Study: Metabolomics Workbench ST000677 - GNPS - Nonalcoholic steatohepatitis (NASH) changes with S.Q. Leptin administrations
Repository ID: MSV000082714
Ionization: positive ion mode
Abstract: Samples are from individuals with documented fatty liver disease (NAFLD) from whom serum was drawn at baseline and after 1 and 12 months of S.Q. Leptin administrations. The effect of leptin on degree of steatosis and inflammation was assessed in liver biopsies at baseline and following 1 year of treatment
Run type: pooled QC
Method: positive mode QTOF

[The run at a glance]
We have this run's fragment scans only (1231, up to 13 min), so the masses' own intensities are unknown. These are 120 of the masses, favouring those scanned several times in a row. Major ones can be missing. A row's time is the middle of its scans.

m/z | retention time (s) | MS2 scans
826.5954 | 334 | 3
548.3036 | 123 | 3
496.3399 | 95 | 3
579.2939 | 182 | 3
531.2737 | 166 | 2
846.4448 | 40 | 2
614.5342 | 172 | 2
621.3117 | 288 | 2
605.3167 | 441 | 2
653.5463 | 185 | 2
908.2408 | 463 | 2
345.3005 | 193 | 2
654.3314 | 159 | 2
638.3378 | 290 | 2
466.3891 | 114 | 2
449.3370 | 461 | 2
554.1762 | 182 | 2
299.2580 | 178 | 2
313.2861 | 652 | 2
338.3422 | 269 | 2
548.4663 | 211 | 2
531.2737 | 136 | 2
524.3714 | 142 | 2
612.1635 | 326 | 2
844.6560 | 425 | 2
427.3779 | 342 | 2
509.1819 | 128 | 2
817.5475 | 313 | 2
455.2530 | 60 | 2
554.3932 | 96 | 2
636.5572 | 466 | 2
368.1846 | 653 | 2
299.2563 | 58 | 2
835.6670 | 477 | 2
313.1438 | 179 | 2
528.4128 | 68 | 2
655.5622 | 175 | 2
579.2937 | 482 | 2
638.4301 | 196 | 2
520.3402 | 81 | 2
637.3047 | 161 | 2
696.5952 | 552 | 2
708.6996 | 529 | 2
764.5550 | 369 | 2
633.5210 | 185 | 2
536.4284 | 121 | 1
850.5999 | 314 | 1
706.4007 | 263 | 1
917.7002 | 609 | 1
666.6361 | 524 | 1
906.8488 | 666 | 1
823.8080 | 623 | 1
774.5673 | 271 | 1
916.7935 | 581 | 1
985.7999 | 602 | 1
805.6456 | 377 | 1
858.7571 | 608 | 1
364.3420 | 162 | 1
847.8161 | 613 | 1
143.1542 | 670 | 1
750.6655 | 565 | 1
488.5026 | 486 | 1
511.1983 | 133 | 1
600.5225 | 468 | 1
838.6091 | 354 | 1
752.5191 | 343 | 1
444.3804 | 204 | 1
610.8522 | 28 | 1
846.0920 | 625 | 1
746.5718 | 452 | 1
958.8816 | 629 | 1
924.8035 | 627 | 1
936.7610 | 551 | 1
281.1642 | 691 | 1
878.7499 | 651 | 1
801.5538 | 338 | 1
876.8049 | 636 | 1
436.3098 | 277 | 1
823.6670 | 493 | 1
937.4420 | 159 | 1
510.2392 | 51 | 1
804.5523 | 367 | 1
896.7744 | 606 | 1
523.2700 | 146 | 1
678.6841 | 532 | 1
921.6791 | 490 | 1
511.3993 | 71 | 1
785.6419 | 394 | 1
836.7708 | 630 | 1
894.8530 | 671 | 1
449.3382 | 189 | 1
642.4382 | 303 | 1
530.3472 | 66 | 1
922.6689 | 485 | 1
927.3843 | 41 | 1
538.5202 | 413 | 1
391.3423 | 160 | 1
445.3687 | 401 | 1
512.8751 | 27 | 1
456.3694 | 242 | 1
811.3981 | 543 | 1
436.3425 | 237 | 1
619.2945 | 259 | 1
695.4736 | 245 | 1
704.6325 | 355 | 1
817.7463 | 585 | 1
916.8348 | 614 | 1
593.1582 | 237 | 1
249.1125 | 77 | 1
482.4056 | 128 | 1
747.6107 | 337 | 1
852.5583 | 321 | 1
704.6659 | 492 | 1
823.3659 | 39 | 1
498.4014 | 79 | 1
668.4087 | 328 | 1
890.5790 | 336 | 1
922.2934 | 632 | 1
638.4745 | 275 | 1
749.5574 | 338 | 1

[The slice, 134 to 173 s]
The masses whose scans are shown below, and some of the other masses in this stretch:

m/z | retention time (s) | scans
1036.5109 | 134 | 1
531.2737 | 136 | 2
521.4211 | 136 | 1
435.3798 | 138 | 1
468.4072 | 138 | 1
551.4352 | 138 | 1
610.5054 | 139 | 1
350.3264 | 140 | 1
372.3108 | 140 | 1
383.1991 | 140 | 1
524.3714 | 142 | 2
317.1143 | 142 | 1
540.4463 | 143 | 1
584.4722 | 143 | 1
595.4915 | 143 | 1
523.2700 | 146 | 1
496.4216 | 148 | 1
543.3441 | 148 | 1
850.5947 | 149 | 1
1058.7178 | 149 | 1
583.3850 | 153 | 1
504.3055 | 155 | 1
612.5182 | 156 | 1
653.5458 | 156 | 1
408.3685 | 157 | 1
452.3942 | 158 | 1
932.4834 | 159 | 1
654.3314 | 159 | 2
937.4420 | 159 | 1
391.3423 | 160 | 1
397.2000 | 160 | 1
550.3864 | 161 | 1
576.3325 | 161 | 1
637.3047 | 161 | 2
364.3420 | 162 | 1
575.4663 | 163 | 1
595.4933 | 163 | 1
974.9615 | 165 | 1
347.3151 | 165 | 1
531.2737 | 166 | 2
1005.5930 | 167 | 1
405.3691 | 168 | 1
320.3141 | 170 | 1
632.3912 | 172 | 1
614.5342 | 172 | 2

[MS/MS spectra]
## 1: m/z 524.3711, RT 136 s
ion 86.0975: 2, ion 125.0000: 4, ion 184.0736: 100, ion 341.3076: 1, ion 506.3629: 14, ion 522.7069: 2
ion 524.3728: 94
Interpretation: Composition C26H55NO7P+; not identified further. (p = 1.00).
Assigned peaks: 524.3728 C26H55NO7P+ precursor | 506.3629 C26H53NO6P+ | 184.0736 C5H15NO4P+ | 125.0000 C2H6O4P+

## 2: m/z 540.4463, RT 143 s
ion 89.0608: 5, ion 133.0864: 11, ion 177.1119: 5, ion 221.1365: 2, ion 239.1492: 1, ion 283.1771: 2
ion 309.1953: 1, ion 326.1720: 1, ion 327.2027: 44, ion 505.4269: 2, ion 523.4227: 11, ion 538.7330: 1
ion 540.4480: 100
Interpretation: C28H62NO8+; most likely C28H58O8 as [M+NH4]+. No structure assigned. (p = 0.87).
Assigned peaks: 540.4480 C28H62NO8+ precursor | 523.4227 C28H59O8+ | 327.2027 C14H31O8+
Ranked candidates for C28H58O8 [M+NH4]+: CCCCCCCCCCCCCCOCCOCCOCCOCCOCCOCCOCCO, p=0.26 | CCCCCCCCCCCCC(C)OCCOCCOCCOCCOCCOCCOCCO (in silico), p=0.06 | something else, p=0.68

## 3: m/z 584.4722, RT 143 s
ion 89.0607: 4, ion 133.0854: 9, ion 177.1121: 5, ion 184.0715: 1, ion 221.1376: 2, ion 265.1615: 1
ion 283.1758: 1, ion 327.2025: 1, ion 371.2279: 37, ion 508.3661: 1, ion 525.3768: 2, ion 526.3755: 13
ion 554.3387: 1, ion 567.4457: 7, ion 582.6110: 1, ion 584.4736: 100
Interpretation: Tentatively CCCCCCCCCCCCCCOCCOCCOCCOCCOCCOCCOCCOCCO or a related isomer (C30H62O9, [M+NH4]+). (p = 0.51). Class: Organooxygen compounds.
Assigned peaks: 584.4736 C30H66NO9+ precursor | 567.4457 C30H63O9+ | 371.2279 C16H35O9+ | 221.1376 C10H21O5+ | 177.1121 C8H17O4+ | 133.0854 C6H13O3+ | 89.0607 C4H9O2+
Ranked candidates for C30H62O9 [M+NH4]+: CCCCCCCCCCCCCCOCCOCCOCCOCCOCCOCCOCCOCCO, p=0.39 | CCCCCCCCCCCCC(C)OCCOCCOCCOCCOCCOCCOCCOCCO (in silico), p=0.05 | something else, p=0.56

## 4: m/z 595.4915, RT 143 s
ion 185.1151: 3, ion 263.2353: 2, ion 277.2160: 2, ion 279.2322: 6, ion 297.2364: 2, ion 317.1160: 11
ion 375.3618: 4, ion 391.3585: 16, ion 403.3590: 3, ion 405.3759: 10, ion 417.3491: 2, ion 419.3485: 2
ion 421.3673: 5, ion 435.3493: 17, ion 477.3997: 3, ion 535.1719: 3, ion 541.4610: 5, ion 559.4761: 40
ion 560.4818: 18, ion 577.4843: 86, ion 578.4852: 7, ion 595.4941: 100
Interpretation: C36H67O6+; most likely C36H66O6 as [M+H]+. No structure assigned. (p = 0.86).
Assigned peaks: 595.4941 C36H67O6+ precursor | 577.4843 C36H65O5+ | 541.4610 C36H61O3+ | 435.3493 C27H47O4+ | 421.3673 C27H49O3+ | 391.3585 C26H47O2+ | 375.3618 C26H47O+ | 279.2322 C18H31O2+

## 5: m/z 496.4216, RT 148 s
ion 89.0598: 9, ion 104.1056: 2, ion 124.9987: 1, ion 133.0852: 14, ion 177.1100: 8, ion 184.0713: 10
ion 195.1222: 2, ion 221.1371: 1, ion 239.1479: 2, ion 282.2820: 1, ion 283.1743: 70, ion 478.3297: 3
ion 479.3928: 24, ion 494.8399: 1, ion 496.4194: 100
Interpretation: C26H58NO7+; most likely C26H54O7 as [M+NH4]+. No structure assigned. (p = 0.98). Class: Organooxygen compounds.
Assigned peaks: 496.4194 C26H58NO7+ precursor | 479.3928 C26H55O7+ | 283.1743 C12H27O7+
Ranked candidates for C26H54O7 [M+NH4]+: 3,6,9,12,15,18-Hexaoxadotriacontan-1-ol, CCCCCCCCCCCCCCOCCOCCOCCOCCOCCOCCO, p=0.48 | CCCCCCCCCCCCC(C)OCCOCCOCCOCCOCCOCCO (in silico), p=0.05 | something else, p=0.47

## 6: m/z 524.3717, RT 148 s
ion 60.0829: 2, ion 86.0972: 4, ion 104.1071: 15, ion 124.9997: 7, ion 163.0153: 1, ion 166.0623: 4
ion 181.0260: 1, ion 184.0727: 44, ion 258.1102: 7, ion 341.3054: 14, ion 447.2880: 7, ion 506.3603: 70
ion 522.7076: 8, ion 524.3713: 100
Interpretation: Fragments are those of a lysophosphatidylcholine. Mass fits LPC 18:0, C26H54NO7P, as [M+H]+. The spectrum gives chain length, not branching or attachment site.
Assigned peaks: 524.3713 C26H55NO7P+ precursor | 506.3603 C26H53NO6P+ | 447.2880 C23H44O6P+ | 341.3054 C21H41O3+ | 258.1102 C8H21NO6P+ | 184.0727 C5H15NO4P+ | 166.0623 C5H13NO3P+ | 124.9997 C2H6O4P+ | 104.1071 C5H14NO+ | 86.0972 C5H12N+

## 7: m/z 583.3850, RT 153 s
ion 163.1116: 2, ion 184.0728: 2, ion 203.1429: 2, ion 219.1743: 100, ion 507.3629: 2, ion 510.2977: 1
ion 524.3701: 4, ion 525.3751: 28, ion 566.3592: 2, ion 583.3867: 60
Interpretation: Best ion formula, uncertain: C33H51N4O5+. (p = 0.57).
Assigned peaks: 583.3867 C33H51N4O5+ precursor | 219.1743 C15H23O+
Ranked candidates for C33H47N3O5 [M+NH4]+: CC(C)(C)c1cc(Cn2c(=O)[nH]c(=O)n(Cc3cc(C(C)(C)C)c(O)c(C(C)(C)C)c3)c2=O)cc(C(C)(C)C)c1O, p=0.46 | something else, p=0.54

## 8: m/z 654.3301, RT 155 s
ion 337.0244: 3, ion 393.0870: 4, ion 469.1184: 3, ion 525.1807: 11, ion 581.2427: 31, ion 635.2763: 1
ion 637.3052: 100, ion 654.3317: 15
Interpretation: Tentatively CC(C)(C)c1ccc(OP2(=O)OCC3(CO2)COP(=O)(Oc2ccc(C(C)(C)C)cc2C(C)(C)C)OC3)c(C(C)(C)C)c1 (C33H50O8P2, [M+NH4]+). (p = 0.63).
Assigned peaks: 654.3317 C33H54NO8P2+ precursor | 637.3052 C33H51O8P2+ | 581.2427 C29H43O8P2+ | 525.1807 C25H35O8P2+
Ranked candidates for C33H50O8P2 [M+NH4]+: CC(C)(C)c1ccc(OP2(=O)OCC3(CO2)COP(=O)(Oc2ccc(C(C)(C)C)cc2C(C)(C)C)OC3)c(C(C)(C)C)c1, p=0.63 | something else, p=0.37

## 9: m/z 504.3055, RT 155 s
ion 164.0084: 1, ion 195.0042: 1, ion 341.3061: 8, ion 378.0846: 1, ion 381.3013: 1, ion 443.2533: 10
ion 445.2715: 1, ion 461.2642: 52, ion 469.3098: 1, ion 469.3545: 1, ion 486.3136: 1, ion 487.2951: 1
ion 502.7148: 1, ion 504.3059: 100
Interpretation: Lipid LPE 18:0 (C23H48NO7P, [M+Na]+), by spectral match. The spectrum gives chain length, not branching or attachment site.
Assigned peaks: 504.3059 C23H48NNaO7P+ precursor | 461.2642 C21H43NaO7P+ | 443.2533 C21H41NaO6P+ | 341.3061 C21H41O3+ | 164.0084 C2H8NNaO4P+

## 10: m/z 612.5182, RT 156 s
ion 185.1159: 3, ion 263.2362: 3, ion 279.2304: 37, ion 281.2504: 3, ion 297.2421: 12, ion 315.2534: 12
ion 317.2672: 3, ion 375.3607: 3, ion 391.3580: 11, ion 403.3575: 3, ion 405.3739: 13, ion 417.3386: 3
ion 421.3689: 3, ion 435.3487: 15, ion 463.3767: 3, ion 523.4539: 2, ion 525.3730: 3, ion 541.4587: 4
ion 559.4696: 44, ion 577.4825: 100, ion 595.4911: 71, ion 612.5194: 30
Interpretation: C36H70NO6+; most likely C36H66O6 as [M+NH4]+. No structure assigned. (p = 0.86).
Assigned peaks: 612.5194 C36H70NO6+ precursor | 595.4911 C36H67O6+ | 577.4825 C36H65O5+ | 559.4696 C36H63O4+ | 541.4587 C36H61O3+ | 405.3739 C27H49O2+ | 391.3580 C26H47O2+ | 315.2534 C18H35O4+ | 297.2421 C18H33O3+ | 279.2304 C18H31O2+

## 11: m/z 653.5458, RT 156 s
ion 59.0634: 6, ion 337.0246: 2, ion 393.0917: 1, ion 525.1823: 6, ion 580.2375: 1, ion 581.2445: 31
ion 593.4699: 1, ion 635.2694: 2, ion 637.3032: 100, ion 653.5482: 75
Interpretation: Best ion formula, uncertain: C38H73N2O6+. This ion alone may not settle the call. Much of the strong signal is not assigned to this ion.

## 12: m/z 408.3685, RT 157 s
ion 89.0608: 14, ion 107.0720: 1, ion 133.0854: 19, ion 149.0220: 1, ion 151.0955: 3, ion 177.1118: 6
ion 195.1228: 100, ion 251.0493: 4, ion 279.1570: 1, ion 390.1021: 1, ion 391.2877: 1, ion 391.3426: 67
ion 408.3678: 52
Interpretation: Tentatively 2-[2-[2-(2-tetradecoxyethoxy)ethoxy]ethoxy]ethanol, CCCCCCCCCCCCCCOCCOCCOCCOCCO or a related isomer (C22H46O5, [M+NH4]+). (p = 0.51). Class: Organooxygen compounds.
Assigned peaks: 408.3678 C22H50NO5+ precursor | 391.3426 C22H47O5+ | 195.1228 C8H19O5+

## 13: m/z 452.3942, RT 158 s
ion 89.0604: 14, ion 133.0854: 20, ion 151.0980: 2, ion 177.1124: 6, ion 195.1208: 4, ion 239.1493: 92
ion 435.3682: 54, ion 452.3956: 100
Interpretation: C24H54NO6+; most likely C24H50O6 as [M+NH4]+. No structure assigned. (p = 0.98). Class: Organooxygen compounds.
Assigned peaks: 452.3956 C24H54NO6+ precursor | 435.3682 C24H51O6+ | 239.1493 C10H23O6+
Ranked candidates for C24H50O6 [M+NH4]+: CCCCCCCCCCCCCCOCCOCCOCCOCCOCCO, p=0.43 | CCCCCCCCCCCCC(C)OCCOCCOCCOCCOCCO (in silico), p=0.05 | something else, p=0.52

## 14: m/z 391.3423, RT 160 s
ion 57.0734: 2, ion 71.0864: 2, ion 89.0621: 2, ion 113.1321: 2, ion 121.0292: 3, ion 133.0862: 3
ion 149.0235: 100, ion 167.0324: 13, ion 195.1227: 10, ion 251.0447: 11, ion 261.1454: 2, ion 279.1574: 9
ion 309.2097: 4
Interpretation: Comes out with scan 12, and the two masses fit one molecule, C22H46O5, as [M+NH4]+ there and [M+H]+ here. The ion is then C22H47O5+.

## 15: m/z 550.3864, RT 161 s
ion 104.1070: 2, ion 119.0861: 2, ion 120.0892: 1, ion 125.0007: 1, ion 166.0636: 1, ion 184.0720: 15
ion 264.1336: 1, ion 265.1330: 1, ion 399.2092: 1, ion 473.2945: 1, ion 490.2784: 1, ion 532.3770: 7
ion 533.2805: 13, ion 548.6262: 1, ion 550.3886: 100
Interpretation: Fragments are those of a lysophosphatidylcholine. Mass fits LPC 20:1, C28H56NO7P, as [M+H]+. The chain is known only by its carbons and double bonds.
Assigned peaks: 550.3886 C28H57NO7P+ precursor | 532.3770 C28H55NO6P+ | 184.0720 C5H15NO4P+ | 119.0861 C9H11+ | 104.1070 C5H14NO+

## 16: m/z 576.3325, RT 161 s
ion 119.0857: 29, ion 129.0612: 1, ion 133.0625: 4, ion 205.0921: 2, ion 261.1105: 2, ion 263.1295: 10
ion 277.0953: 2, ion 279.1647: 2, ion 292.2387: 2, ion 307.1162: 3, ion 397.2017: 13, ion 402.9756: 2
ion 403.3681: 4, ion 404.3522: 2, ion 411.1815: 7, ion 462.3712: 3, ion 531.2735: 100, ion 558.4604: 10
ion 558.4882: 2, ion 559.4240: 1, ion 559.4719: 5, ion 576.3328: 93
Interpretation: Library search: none. No confident formula. Losses from the precursor: C2H7N to 531.2735. By mass alone: 119.0857 C9H11+.

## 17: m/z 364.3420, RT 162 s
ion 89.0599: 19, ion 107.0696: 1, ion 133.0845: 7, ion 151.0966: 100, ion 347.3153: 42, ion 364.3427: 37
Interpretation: Likely 2-[2-(2-tetradecoxyethoxy)ethoxy]ethanol, CCCCCCCCCCCCCCOCCOCCOCCO or a close isomer (C20H42O4, [M+NH4]+). (p = 0.72).
Assigned peaks: 364.3427 C20H46NO4+ precursor | 347.3153 C20H43O4+ | 151.0966 C6H15O4+

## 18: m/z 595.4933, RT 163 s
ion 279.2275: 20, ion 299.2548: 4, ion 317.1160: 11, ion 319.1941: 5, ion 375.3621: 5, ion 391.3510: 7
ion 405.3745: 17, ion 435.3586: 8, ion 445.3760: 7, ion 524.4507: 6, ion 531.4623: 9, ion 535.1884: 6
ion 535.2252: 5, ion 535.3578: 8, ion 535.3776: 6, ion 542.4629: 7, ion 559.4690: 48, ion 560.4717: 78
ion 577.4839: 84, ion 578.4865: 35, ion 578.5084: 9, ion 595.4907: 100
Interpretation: Best ion formula, uncertain: C36H67O6+. This ion alone may not settle the call. (p = 0.66).
Assigned peaks: 595.4907 C36H67O6+ precursor | 577.4839 C36H65O5+ | 559.4690 C36H63O4+ | 531.4623 C31H63O6+ | 405.3745 C27H49O2+ | 375.3621 C26H47O+

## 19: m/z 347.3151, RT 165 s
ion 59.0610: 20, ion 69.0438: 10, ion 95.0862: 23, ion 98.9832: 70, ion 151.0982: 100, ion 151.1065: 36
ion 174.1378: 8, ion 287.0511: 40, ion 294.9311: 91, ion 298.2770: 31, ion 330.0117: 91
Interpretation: Elutes with scan 17, and the two masses fit one molecule, C20H42O4, as [M+NH4]+ there and [M+H]+ here. That would make the ion C20H43O4+.

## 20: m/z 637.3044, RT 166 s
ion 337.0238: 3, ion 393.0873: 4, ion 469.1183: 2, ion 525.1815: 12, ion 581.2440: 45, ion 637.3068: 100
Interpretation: Comes out with scan 8, and the two masses fit one molecule, C33H50O8P2, as [M+NH4]+ there and [M+H]+ here. So this ion is probably C33H51O8P2+.
Assigned peaks: 637.3068 C33H51O8P2+ precursor | 581.2440 C29H43O8P2+ | 525.1815 C25H35O8P2+ | 469.1183 C21H27O8P2+ | 393.0873 C15H23O8P2+

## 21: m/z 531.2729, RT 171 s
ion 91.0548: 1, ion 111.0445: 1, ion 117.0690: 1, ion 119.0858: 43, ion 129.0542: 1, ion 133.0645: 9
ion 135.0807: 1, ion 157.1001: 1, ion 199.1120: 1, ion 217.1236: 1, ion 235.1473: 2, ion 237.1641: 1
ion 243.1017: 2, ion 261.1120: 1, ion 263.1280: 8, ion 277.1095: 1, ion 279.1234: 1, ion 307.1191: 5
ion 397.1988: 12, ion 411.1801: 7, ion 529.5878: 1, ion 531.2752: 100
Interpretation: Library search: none. Tentative formulas, best first: C26H44O9P+ 0.28; C33H39O6+ 0.08. By mass alone: 119.0858 C9H11+.

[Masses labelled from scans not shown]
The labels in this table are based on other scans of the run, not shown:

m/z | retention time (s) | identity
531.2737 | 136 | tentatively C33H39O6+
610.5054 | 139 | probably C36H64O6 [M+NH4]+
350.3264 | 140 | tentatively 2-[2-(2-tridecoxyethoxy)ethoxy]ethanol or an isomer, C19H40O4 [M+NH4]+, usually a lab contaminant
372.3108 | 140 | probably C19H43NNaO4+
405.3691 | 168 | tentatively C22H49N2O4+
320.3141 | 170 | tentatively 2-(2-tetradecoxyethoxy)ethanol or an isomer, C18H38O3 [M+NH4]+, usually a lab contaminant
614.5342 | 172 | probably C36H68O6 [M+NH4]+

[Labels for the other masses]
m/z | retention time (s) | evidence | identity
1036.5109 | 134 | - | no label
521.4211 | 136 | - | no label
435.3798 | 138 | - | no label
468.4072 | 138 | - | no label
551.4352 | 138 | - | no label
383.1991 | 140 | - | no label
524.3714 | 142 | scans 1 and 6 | LPC 18:0, C26H54NO7P [M+H]+
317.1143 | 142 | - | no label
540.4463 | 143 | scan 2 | probably C28H58O8 [M+NH4]+, in a PEG-type series, so probably a contaminant
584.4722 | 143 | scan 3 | tentatively CCCCCCCCCCCCCCOCCOCCOCCOCCOCCOCCOCCOCCO or an isomer, C30H62O9 [M+NH4]+, usually a lab contaminant
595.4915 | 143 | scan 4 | probably C36H66O6 [M+H]+
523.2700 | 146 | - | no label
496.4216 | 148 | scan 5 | probably C26H54O7 [M+NH4]+, in a PEG-type series, so probably a contaminant
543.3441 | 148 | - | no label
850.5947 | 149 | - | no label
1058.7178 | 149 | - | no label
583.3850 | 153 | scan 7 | tentatively C33H51N4O5+
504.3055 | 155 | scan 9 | putatively LPE 18:0, C23H48NO7P [M+Na]+
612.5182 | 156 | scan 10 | probably C36H66O6 [M+NH4]+
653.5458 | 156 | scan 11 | tentatively C38H73N2O6+ (the spectrum may be mixed)
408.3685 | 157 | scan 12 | tentatively 2-[2-[2-(2-tetradecoxyethoxy)ethoxy]ethoxy]ethanol or an isomer, C22H46O5 [M+NH4]+, usually a lab contaminant
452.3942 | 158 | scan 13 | probably C24H50O6 [M+NH4]+, in a PEG-type series, so probably a contaminant
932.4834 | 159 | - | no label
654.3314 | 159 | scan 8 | tentatively CC(C)(C)c1ccc(OP2(=O)OCC3(CO2)COP(=O)(Oc2ccc(C(C)(C)C)cc2C(C)(C)C)OC3)c(C(C)(C)C)c1, C33H50O8P2 [M+NH4]+, usually a lab contaminant
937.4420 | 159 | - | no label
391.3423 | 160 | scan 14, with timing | probably [M+H]+ of the molecule that gives 408.3685 (C22H46O5), usually a lab contaminant
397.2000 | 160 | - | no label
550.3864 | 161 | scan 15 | LPC 20:1, C28H56NO7P [M+H]+
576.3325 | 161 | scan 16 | no label
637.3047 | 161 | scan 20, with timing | probably [M+H]+ of the molecule that gives 654.3314 (C33H50O8P2), usually a lab contaminant
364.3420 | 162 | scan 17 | likely 2-[2-(2-tetradecoxyethoxy)ethoxy]ethanol or an isomer, C20H42O4 [M+NH4]+, usually a lab contaminant
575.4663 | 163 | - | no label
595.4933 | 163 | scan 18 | tentatively C36H67O6+
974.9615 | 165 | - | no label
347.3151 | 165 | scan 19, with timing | probably [M+H]+ of the molecule that gives 364.3420 (likely 2-[2-(2-tetradecoxyethoxy)ethoxy]ethanol or an isomer), usually a lab contaminant
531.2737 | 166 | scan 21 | no label
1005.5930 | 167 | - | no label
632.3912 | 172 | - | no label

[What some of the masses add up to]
- At 157 s, 2 masses probably come from one molecule, tentatively 2-[2-[2-(2-tetradecoxyethoxy)ethoxy]ethoxy]ethanol or an isomer (C22H46O5), usually a lab contaminant: 408.3685 [M+NH4]+ and 391.3423 [M+H]+.
- At 159 s, 2 masses probably come from one molecule, tentatively CC(C)(C)c1ccc(OP2(=O)OCC3(CO2)COP(=O)(Oc2ccc(C(C)(C)C)cc2C(C)(C)C)OC3)c(C(C)(C)C)c1 (C33H50O8P2), usually a lab contaminant: 654.3314 [M+NH4]+ and 637.3047 [M+H]+.
- At 162 s, 2 masses probably come from one molecule, likely 2-[2-(2-tetradecoxyethoxy)ethoxy]ethanol or an isomer (C20H42O4), usually a lab contaminant: 364.3420 [M+NH4]+ and 347.3151 [M+H]+.